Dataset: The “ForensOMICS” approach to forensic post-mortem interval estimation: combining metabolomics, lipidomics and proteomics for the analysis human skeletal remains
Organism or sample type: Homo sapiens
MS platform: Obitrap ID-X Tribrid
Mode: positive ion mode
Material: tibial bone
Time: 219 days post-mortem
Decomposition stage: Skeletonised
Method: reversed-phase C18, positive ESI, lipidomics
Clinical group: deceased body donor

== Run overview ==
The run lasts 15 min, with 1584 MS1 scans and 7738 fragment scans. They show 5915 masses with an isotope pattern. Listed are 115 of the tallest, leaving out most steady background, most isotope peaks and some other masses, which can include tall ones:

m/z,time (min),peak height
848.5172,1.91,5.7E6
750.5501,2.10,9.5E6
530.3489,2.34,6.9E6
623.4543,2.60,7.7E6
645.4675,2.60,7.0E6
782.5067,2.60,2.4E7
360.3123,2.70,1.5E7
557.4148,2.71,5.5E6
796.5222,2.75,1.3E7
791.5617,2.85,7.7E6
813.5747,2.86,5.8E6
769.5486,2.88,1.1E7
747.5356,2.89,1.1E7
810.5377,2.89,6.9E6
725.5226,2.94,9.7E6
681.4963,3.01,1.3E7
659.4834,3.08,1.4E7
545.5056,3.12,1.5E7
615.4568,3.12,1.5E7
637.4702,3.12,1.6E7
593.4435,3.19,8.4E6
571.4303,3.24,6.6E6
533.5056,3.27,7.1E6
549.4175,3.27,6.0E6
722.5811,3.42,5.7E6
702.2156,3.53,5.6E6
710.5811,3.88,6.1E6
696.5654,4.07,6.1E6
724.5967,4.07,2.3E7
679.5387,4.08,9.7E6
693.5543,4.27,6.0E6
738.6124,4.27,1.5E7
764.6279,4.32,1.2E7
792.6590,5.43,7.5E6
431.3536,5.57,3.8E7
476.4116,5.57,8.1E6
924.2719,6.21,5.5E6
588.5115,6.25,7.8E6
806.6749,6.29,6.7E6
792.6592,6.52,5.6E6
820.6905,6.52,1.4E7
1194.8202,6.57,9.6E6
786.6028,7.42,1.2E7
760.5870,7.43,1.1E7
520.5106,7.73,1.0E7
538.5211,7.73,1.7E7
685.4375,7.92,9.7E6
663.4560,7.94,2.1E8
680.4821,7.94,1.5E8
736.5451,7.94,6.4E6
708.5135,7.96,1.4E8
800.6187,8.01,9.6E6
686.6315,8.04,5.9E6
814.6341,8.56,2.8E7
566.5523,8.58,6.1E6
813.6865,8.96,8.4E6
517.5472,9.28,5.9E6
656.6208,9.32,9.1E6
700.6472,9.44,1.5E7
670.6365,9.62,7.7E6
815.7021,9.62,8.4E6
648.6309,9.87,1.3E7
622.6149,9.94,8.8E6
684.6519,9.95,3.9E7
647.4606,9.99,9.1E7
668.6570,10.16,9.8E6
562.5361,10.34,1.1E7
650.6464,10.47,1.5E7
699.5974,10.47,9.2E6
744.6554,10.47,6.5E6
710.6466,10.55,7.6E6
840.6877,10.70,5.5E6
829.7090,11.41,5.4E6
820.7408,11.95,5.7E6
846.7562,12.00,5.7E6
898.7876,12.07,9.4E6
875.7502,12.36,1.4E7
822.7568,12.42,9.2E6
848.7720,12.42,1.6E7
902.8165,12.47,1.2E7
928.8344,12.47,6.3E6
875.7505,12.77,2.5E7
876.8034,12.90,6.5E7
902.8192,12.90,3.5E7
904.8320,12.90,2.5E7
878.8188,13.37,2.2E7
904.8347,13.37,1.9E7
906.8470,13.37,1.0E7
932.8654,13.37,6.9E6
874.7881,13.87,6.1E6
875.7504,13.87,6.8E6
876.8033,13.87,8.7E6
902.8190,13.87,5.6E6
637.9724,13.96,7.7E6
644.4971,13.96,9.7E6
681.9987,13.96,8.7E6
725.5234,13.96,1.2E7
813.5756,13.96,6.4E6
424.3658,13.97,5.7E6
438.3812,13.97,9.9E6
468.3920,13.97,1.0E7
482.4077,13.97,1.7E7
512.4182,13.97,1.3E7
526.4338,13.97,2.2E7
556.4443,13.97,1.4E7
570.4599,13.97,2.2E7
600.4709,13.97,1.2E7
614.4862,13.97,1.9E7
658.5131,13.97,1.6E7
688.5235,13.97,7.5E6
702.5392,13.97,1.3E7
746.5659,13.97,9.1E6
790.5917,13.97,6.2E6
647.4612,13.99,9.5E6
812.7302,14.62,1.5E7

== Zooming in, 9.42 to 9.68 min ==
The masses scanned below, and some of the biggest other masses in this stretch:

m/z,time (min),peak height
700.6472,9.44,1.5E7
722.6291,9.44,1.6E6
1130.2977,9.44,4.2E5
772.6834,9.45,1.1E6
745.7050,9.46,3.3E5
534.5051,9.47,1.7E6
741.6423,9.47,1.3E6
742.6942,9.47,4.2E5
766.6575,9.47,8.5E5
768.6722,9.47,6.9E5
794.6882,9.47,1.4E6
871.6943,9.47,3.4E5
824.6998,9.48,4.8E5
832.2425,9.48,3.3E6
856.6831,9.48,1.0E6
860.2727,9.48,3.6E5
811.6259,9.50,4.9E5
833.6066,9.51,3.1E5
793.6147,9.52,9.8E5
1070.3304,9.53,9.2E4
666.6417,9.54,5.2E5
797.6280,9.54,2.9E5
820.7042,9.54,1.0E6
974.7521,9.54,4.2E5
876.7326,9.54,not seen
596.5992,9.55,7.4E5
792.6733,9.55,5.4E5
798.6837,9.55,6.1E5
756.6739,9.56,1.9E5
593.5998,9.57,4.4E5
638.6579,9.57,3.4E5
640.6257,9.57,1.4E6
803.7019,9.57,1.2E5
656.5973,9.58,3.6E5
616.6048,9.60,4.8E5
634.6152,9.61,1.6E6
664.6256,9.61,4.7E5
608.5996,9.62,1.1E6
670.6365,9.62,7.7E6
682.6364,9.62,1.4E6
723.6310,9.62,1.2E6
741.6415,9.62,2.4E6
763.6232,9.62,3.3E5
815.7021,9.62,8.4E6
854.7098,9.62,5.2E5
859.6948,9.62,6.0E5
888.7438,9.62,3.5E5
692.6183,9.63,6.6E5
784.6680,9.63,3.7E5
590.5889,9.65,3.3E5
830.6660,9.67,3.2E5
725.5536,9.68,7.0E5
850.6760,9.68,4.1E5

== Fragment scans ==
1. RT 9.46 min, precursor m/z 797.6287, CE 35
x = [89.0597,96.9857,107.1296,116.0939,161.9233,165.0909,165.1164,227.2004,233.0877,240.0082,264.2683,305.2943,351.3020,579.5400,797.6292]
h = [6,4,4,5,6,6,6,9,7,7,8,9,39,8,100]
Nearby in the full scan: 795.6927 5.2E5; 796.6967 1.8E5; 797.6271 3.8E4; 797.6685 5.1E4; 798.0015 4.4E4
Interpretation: Tentative composition C48H86NaO7+. This scan alone may not settle the call. The spectrum may be mixed.

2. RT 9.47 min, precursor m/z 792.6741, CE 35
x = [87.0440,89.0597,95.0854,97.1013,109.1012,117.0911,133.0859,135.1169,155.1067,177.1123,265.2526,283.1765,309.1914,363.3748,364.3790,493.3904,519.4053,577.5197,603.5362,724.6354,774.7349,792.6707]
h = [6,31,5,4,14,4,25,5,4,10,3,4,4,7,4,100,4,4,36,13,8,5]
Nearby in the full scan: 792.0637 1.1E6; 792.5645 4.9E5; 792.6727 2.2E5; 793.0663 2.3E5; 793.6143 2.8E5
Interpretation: Tentative composition C48H90NO7+. The spectrum may be mixed.
Peak assignments:
792.6707: precursor
603.5362: C39H71O4+
577.5197: C37H69O4+
519.4053: C32H55O5+
493.3904: C30H53O5+
309.1914: C14H29O7+
135.1169: C10H15+
109.1012: C8H13+
97.1013: C7H13+
95.0854: C7H11+
87.0440: C4H7O2+

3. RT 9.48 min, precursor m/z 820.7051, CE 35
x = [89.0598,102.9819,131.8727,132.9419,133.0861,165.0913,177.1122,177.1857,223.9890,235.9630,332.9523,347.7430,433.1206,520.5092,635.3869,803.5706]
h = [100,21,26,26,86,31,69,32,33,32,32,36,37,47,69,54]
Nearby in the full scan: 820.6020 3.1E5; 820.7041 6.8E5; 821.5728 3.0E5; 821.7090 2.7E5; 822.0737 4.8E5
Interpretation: Tentative composition C50H94NO7+. This scan alone may not settle the call.

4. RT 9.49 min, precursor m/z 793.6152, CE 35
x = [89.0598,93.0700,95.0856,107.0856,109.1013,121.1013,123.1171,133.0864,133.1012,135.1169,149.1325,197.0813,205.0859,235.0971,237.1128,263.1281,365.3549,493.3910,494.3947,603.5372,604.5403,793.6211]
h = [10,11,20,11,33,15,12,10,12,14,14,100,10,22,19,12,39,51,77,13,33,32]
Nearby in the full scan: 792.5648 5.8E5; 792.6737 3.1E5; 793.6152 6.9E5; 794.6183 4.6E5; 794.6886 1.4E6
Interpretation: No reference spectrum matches. Formula: undetermined. Small ions: 149.1325 C11H17+, 135.1169 C10H15+, 123.1171 C9H15+, 121.1013 C9H13+, 109.1013 C8H13+, 107.0856 C8H11+, 95.0856 C7H11+, 93.0700 C7H9+, 89.0598 C4H9O2+.

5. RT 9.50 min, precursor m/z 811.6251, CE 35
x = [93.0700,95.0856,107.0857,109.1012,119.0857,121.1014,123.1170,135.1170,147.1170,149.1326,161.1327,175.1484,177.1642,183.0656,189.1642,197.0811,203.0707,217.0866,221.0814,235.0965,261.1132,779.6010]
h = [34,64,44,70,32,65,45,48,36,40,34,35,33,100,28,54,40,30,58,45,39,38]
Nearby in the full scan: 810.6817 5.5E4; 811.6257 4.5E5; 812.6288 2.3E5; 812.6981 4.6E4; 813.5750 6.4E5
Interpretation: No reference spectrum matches. Formula: undetermined. Small ions: 161.1327 C12H17+, 149.1326 C11H17+, 147.1170 C11H15+, 135.1170 C10H15+, 123.1170 C9H15+, 121.1014 C9H13+, 119.0857 C9H11+, 109.1012 C8H13+, 107.0857 C8H11+, 95.0856 C7H11+, 93.0700 C7H9+.

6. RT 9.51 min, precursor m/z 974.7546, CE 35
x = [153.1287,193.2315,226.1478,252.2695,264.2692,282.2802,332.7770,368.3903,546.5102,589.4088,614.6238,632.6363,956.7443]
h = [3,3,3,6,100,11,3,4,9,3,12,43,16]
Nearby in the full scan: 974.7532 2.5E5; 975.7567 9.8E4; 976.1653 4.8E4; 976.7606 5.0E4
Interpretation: C54H103NO13, [M+H]+: Hex2Cer 18:1;O2/24:0 or an isomer (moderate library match). Class: dihexosylceramide.
Peak assignments:
956.7443: C54H102NO12+
632.6363: C42H82NO2+
614.6238: C42H80NO+
264.2692: C18H34N+
252.2695: C17H34N+

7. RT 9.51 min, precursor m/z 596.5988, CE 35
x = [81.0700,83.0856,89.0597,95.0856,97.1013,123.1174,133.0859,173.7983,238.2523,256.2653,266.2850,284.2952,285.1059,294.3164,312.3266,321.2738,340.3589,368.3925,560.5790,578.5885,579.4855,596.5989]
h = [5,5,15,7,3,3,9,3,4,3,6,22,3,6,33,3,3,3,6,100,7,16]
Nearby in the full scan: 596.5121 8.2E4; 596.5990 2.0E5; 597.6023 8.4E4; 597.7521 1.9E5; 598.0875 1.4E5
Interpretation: Tentative: Cer 38:0;O2 (C38H77NO3, [M+H]+). (ceramide).
Peak assignments:
596.5989: precursor
578.5885: C38H76NO2+
560.5790: C38H74NO+
312.3266: C20H42NO+
294.3164: C20H40N+
284.2952: C18H38NO+
266.2850: C18H36N+
123.1174: C9H15+
97.1013: C7H13+
95.0856: C7H11+

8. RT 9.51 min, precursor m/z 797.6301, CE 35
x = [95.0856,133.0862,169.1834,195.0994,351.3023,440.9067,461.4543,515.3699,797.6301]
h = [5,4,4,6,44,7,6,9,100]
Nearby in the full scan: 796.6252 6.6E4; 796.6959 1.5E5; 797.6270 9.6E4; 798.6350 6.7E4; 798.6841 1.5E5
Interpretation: Tentative composition C48H86NaO7+.
Peak assignments:
797.6301: precursor
515.3699: C30H52NaO5+
195.0994: C9H16NaO3+
95.0856: C7H11+

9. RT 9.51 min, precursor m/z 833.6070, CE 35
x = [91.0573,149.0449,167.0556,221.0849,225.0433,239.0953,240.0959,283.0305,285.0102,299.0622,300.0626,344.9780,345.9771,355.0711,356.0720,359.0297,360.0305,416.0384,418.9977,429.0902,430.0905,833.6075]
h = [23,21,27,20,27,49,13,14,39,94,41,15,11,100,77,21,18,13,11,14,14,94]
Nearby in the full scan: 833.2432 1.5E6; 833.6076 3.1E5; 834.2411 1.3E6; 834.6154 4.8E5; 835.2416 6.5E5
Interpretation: Likely siloxane background ion. (p = 0.95) The spectrum may be mixed.

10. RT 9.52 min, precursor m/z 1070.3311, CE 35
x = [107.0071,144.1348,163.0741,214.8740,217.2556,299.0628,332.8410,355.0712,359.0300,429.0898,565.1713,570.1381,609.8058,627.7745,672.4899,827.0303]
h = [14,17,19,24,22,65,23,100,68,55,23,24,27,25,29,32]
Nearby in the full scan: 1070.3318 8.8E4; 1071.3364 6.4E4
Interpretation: Likely siloxane background ion. This scan alone may not settle the call. (p = 0.93)

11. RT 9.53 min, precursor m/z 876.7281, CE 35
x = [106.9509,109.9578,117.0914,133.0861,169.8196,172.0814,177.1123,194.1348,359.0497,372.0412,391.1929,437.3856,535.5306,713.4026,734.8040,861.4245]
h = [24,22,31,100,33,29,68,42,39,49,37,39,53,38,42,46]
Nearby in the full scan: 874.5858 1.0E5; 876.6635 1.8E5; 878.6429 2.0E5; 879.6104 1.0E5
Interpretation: The ion is C53H98NO8+. This scan alone may not settle the call.

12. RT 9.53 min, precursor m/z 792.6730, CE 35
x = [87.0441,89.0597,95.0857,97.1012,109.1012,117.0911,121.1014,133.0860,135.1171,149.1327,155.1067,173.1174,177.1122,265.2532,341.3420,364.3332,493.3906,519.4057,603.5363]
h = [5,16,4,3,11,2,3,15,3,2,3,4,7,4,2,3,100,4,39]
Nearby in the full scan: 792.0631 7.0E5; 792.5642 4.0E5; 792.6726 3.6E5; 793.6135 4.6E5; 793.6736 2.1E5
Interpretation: Ion C48H90NO7+, likely [M+NH4]+ of C48H86O7; structure open. (p = 0.93) Class: Glycerolipids. The spectrum may be mixed.
Peak assignments:
603.5363: C39H71O4+
493.3906: C30H53O5+
265.2532: C18H33O+
173.1174: C9H17O3+
109.1012: C8H13+
87.0441: C4H7O2+

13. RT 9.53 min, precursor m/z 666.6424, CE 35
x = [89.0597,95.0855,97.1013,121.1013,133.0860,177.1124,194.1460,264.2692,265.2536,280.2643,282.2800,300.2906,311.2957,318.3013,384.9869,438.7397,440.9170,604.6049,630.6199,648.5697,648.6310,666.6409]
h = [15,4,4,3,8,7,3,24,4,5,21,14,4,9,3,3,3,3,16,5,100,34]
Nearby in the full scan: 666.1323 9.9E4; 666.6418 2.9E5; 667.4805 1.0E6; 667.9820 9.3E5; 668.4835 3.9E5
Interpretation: Tentatively the lipid Cer 42:1;O3 (C42H83NO4, [M+H]+). (p = 0.55).
Peak assignments:
666.6409: precursor
648.6310: C42H82NO3+
630.6199: C42H80NO2+
318.3013: C18H40NO3+
300.2906: C18H38NO2+
282.2800: C18H36NO+
280.2643: C18H34NO+
265.2536: C18H33O+
264.2692: C18H34N+

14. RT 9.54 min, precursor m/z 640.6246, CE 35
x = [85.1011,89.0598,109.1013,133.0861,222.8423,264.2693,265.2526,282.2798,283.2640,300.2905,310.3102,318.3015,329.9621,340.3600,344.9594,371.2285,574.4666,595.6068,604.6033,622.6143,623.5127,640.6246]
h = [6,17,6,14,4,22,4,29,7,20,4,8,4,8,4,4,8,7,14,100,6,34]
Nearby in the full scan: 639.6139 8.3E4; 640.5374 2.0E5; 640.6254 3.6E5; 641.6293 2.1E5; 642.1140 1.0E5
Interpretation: Tentatively the lipid Cer 40:0;O3 (C40H81NO4, [M+H]+). (p = 0.66).
Peak assignments:
640.6246: precursor
622.6143: C40H80NO3+
604.6033: C40H78NO2+
318.3015: C18H40NO3+
300.2905: C18H38NO2+
283.2640: C18H35O2+
282.2798: C18H36NO+
264.2693: C18H34N+
109.1013: C8H13+
85.1011: C6H13+

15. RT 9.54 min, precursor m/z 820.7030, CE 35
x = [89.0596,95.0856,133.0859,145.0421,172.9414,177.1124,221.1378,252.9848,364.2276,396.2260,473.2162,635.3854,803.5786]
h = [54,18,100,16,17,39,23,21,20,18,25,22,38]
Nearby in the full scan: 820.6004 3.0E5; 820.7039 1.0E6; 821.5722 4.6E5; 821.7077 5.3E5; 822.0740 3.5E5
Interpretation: Tentative composition C50H94NO7+.
Peak assignments:
364.2276: C24H30NO2+
95.0856: C7H11+

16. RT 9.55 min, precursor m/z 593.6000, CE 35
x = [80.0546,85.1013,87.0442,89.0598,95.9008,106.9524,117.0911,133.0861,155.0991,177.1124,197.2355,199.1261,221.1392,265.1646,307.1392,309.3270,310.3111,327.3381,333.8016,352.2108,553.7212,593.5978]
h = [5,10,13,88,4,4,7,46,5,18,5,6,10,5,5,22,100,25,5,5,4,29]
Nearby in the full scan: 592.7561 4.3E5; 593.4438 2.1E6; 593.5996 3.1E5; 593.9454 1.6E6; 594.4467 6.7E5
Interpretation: Tentatively CCCCCCCCCCCCCCCCCC(=O)NCCNC(=O)CCCCCCCCCCCCCCCCC or a related isomer (C38H76N2O2, [M+H]+). (p = 0.63) Class: Fatty Acyls. The spectrum may be mixed.
Peak assignments:
593.5978: precursor
327.3381: C20H43N2O+
310.3111: C20H40NO+
309.3270: C20H41N2+
117.0911: C6H13O2+
87.0442: C4H7O2+
85.1013: C6H13+

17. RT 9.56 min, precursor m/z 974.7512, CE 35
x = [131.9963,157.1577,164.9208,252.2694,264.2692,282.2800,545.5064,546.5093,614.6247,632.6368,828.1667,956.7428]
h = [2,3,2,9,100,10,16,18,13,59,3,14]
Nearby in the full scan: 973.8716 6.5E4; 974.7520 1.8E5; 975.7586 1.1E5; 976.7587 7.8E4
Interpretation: Tentative: Hex2Cer 18:1;O2/24:0 (C54H103NO13, [M+H]+). Belongs to dihexosylceramide.
Peak assignments:
956.7428: C54H102NO12+
614.6247: C42H80NO+
282.2800: C18H36NO+
264.2692: C18H34N+
252.2694: C17H34N+

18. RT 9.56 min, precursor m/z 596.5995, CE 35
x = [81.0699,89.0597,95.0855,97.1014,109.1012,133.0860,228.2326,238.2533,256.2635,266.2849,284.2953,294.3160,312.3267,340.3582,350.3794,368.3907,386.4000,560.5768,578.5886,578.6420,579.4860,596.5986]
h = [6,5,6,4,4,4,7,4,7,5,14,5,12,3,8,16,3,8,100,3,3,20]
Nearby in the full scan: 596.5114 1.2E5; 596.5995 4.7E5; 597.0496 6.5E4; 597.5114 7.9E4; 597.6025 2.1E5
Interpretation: [M+H]+ of C38H77NO3. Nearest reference: Cer 38:0;O2; the fit is partial. Class: ceramide.
Peak assignments:
596.5986: precursor
578.5886: C38H76NO2+
560.5768: C38H74NO+
340.3582: C22H46NO+
312.3267: C20H42NO+
284.2953: C18H38NO+
266.2849: C18H36N+
256.2635: C16H34NO+
238.2533: C16H32N+
109.1012: C8H13+
97.1014: C7H13+
95.0855: C7H11+

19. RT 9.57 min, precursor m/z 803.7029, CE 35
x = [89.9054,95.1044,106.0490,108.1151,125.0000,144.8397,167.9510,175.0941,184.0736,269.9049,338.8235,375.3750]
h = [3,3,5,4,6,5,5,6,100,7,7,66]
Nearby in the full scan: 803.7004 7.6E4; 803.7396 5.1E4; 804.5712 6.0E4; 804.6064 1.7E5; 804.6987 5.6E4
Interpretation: sphingomyelin; SM 41:0;O2; C46H95N2O6P; [M+H]+.
Peak assignments:
184.0736: C5H15NO4P+
125.0000: C2H6O4P+
106.0490: C3H8NO3+

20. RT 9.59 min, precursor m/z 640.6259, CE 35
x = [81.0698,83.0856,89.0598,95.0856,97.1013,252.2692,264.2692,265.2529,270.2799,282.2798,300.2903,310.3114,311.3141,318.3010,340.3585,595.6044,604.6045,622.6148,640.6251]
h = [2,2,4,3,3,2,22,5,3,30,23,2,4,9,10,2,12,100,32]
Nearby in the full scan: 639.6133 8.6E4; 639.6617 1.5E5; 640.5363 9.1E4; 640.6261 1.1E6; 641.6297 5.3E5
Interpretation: Probably Cer 40:0;O3, C40H81NO4, as [M+H]+. (p = 0.79).
Peak assignments:
640.6251: precursor
622.6148: C40H80NO3+
604.6045: C40H78NO2+
340.3585: C22H46NO+
318.3010: C18H40NO3+
300.2903: C18H38NO2+
282.2798: C18H36NO+
265.2529: C18H33O+
264.2692: C18H34N+

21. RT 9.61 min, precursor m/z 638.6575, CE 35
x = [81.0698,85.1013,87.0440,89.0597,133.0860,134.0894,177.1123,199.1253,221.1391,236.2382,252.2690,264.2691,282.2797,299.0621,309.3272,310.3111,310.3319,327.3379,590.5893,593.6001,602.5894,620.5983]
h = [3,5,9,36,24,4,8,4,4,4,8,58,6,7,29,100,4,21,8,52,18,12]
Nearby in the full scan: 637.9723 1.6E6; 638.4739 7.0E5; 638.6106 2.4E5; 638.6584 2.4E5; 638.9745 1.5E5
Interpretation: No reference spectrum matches. Formula: undetermined. Precursor loses C2H7N to 593.6001. Small ions: 89.0597 C4H9O2+, 87.0440 C4H7O2+. Commonly read as 89.0597 (polyethylene glycol unit), though other structures fit. The spectrum may be mixed.

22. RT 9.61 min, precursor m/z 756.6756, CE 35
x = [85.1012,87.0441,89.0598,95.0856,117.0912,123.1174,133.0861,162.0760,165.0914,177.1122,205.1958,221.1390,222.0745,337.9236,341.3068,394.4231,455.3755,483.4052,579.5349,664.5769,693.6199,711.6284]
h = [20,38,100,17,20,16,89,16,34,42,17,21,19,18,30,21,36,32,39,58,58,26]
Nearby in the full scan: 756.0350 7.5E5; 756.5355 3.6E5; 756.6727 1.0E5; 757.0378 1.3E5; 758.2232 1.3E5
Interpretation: The ion is C45H90NO7+. (p = 0.92) Class: Glycerolipids. This scan alone may not settle the call. The spectrum may be mixed.
Peak assignments:
579.5349: C37H71O4+
483.4052: C29H55O5+
341.3068: C24H39N+•
205.1958: C15H25+
165.0914: C10H13O2+
162.0760: C6H12NO4+
123.1174: C9H15+
117.0912: C6H13O2+
95.0856: C7H11+
87.0441: C4H7O2+
85.1012: C6H13+

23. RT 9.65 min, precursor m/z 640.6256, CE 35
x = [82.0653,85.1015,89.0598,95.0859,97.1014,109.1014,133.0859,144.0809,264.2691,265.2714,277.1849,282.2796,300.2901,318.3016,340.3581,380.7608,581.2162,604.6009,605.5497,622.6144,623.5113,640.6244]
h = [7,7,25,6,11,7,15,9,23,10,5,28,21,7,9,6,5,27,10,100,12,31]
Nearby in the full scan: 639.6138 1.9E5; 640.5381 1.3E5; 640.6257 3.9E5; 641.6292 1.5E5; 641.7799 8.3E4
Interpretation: The ion is C40H82NO4+. (p = 1.00). Class: Sphingolipids.
Peak assignments:
640.6244: precursor
622.6144: C40H80NO3+
340.3581: C22H46NO+
318.3016: C18H40NO3+
300.2901: C18H38NO2+
282.2796: C18H36NO+
264.2691: C18H34N+
109.1014: C8H13+
97.1014: C7H13+
95.0859: C7H11+
85.1015: C6H13+
82.0653: C5H8N+

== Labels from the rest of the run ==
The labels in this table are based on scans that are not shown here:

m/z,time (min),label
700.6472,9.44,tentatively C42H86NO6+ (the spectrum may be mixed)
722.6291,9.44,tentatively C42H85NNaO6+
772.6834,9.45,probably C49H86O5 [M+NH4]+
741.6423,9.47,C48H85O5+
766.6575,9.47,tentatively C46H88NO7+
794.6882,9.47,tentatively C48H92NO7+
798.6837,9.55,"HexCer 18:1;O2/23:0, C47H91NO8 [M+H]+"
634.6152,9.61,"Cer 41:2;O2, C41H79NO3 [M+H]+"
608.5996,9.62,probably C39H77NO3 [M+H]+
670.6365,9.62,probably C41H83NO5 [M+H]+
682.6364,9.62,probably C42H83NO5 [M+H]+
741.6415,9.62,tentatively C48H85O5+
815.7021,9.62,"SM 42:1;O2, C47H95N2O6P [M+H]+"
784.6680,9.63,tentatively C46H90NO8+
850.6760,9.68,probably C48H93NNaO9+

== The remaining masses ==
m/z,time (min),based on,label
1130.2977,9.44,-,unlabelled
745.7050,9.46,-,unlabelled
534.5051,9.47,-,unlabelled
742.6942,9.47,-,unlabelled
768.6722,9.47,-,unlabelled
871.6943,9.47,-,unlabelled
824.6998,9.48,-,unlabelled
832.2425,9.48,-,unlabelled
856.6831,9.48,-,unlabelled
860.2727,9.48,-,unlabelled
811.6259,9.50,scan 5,unlabelled
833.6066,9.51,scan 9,probably a siloxane background ion
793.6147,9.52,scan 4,unlabelled
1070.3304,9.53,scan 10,probably a siloxane background ion
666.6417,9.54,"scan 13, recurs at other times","tentatively Cer 42:1;O3, C42H83NO4 [M+H]+ (perhaps background, or a peak's tail)"
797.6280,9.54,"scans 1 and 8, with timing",probably [M+Na]+ of the molecule that gives 792.6733 (C48H86O7)
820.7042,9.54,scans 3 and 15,tentatively C50H94NO7+
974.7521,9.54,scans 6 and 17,"tentatively Hex2Cer 18:1;O2/24:0 or an isomer, C54H103NO13 [M+H]+"
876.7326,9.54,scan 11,"probably C53H98NO8+ (not in the survey scan, so doubtful)"
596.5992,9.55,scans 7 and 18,"tentatively Cer 38:0;O2 or an isomer, C38H77NO3 [M+H]+"
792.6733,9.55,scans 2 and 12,probably C48H86O7 [M+NH4]+ (the spectrum may be mixed)
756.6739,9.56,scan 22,probably C45H90NO7+ (the spectrum may be mixed)
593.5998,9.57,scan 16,"tentatively CCCCCCCCCCCCCCCCCC(=O)NCCNC(=O)CCCCCCCCCCCCCCCCC or an isomer, C38H76N2O2 [M+H]+ (the spectrum may be mixed), usually a lab contaminant"
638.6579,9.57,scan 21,unlabelled
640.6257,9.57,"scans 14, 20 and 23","likely Cer 40:0;O3, C40H81NO4 [M+H]+"
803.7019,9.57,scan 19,"SM 41:0;O2, C46H95N2O6P [M+H]+"
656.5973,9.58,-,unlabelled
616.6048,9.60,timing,probably [M+H-H2O]+ of the molecule that gives 634.6152 (Cer 41:2;O2)
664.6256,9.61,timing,probably [M+H-H2O]+ of the molecule that gives 682.6364 (C42H83NO5)
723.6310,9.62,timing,probably [M+H-H2O]+ of the molecule that gives 741.6415 (tentatively C48H84O5)
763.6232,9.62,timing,probably [M+Na]+ of the molecule that gives 741.6415 (tentatively C48H84O5)
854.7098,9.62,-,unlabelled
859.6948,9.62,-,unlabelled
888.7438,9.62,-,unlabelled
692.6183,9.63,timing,probably [M+Na]+ of the molecule that gives 670.6365 (C41H83NO5)
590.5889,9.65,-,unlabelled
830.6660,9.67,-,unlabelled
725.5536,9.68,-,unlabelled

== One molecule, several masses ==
- At 9.55 min, 2 masses probably come from one molecule, C48H86O7: 792.6733 [M+NH4]+ and 797.6280 [M+Na]+.
- At 9.61 min, 2 masses probably come from one molecule, Cer 41:2;O2 (C41H79NO3): 634.6152 [M+H]+ and 616.6048 [M+H-H2O]+.
- At 9.62 min, 2 masses probably come from one molecule, C41H83NO5: 670.6365 [M+H]+ and 692.6183 [M+Na]+.
- At 9.62 min, 2 masses probably come from one molecule, C42H83NO5: 682.6364 [M+H]+ and 664.6256 [M+H-H2O]+.
- At 9.62 min, 3 masses probably come from one molecule, C48H84O5: 741.6415 [M+H]+, 763.6232 [M+Na]+ and 723.6310 [M+H-H2O]+.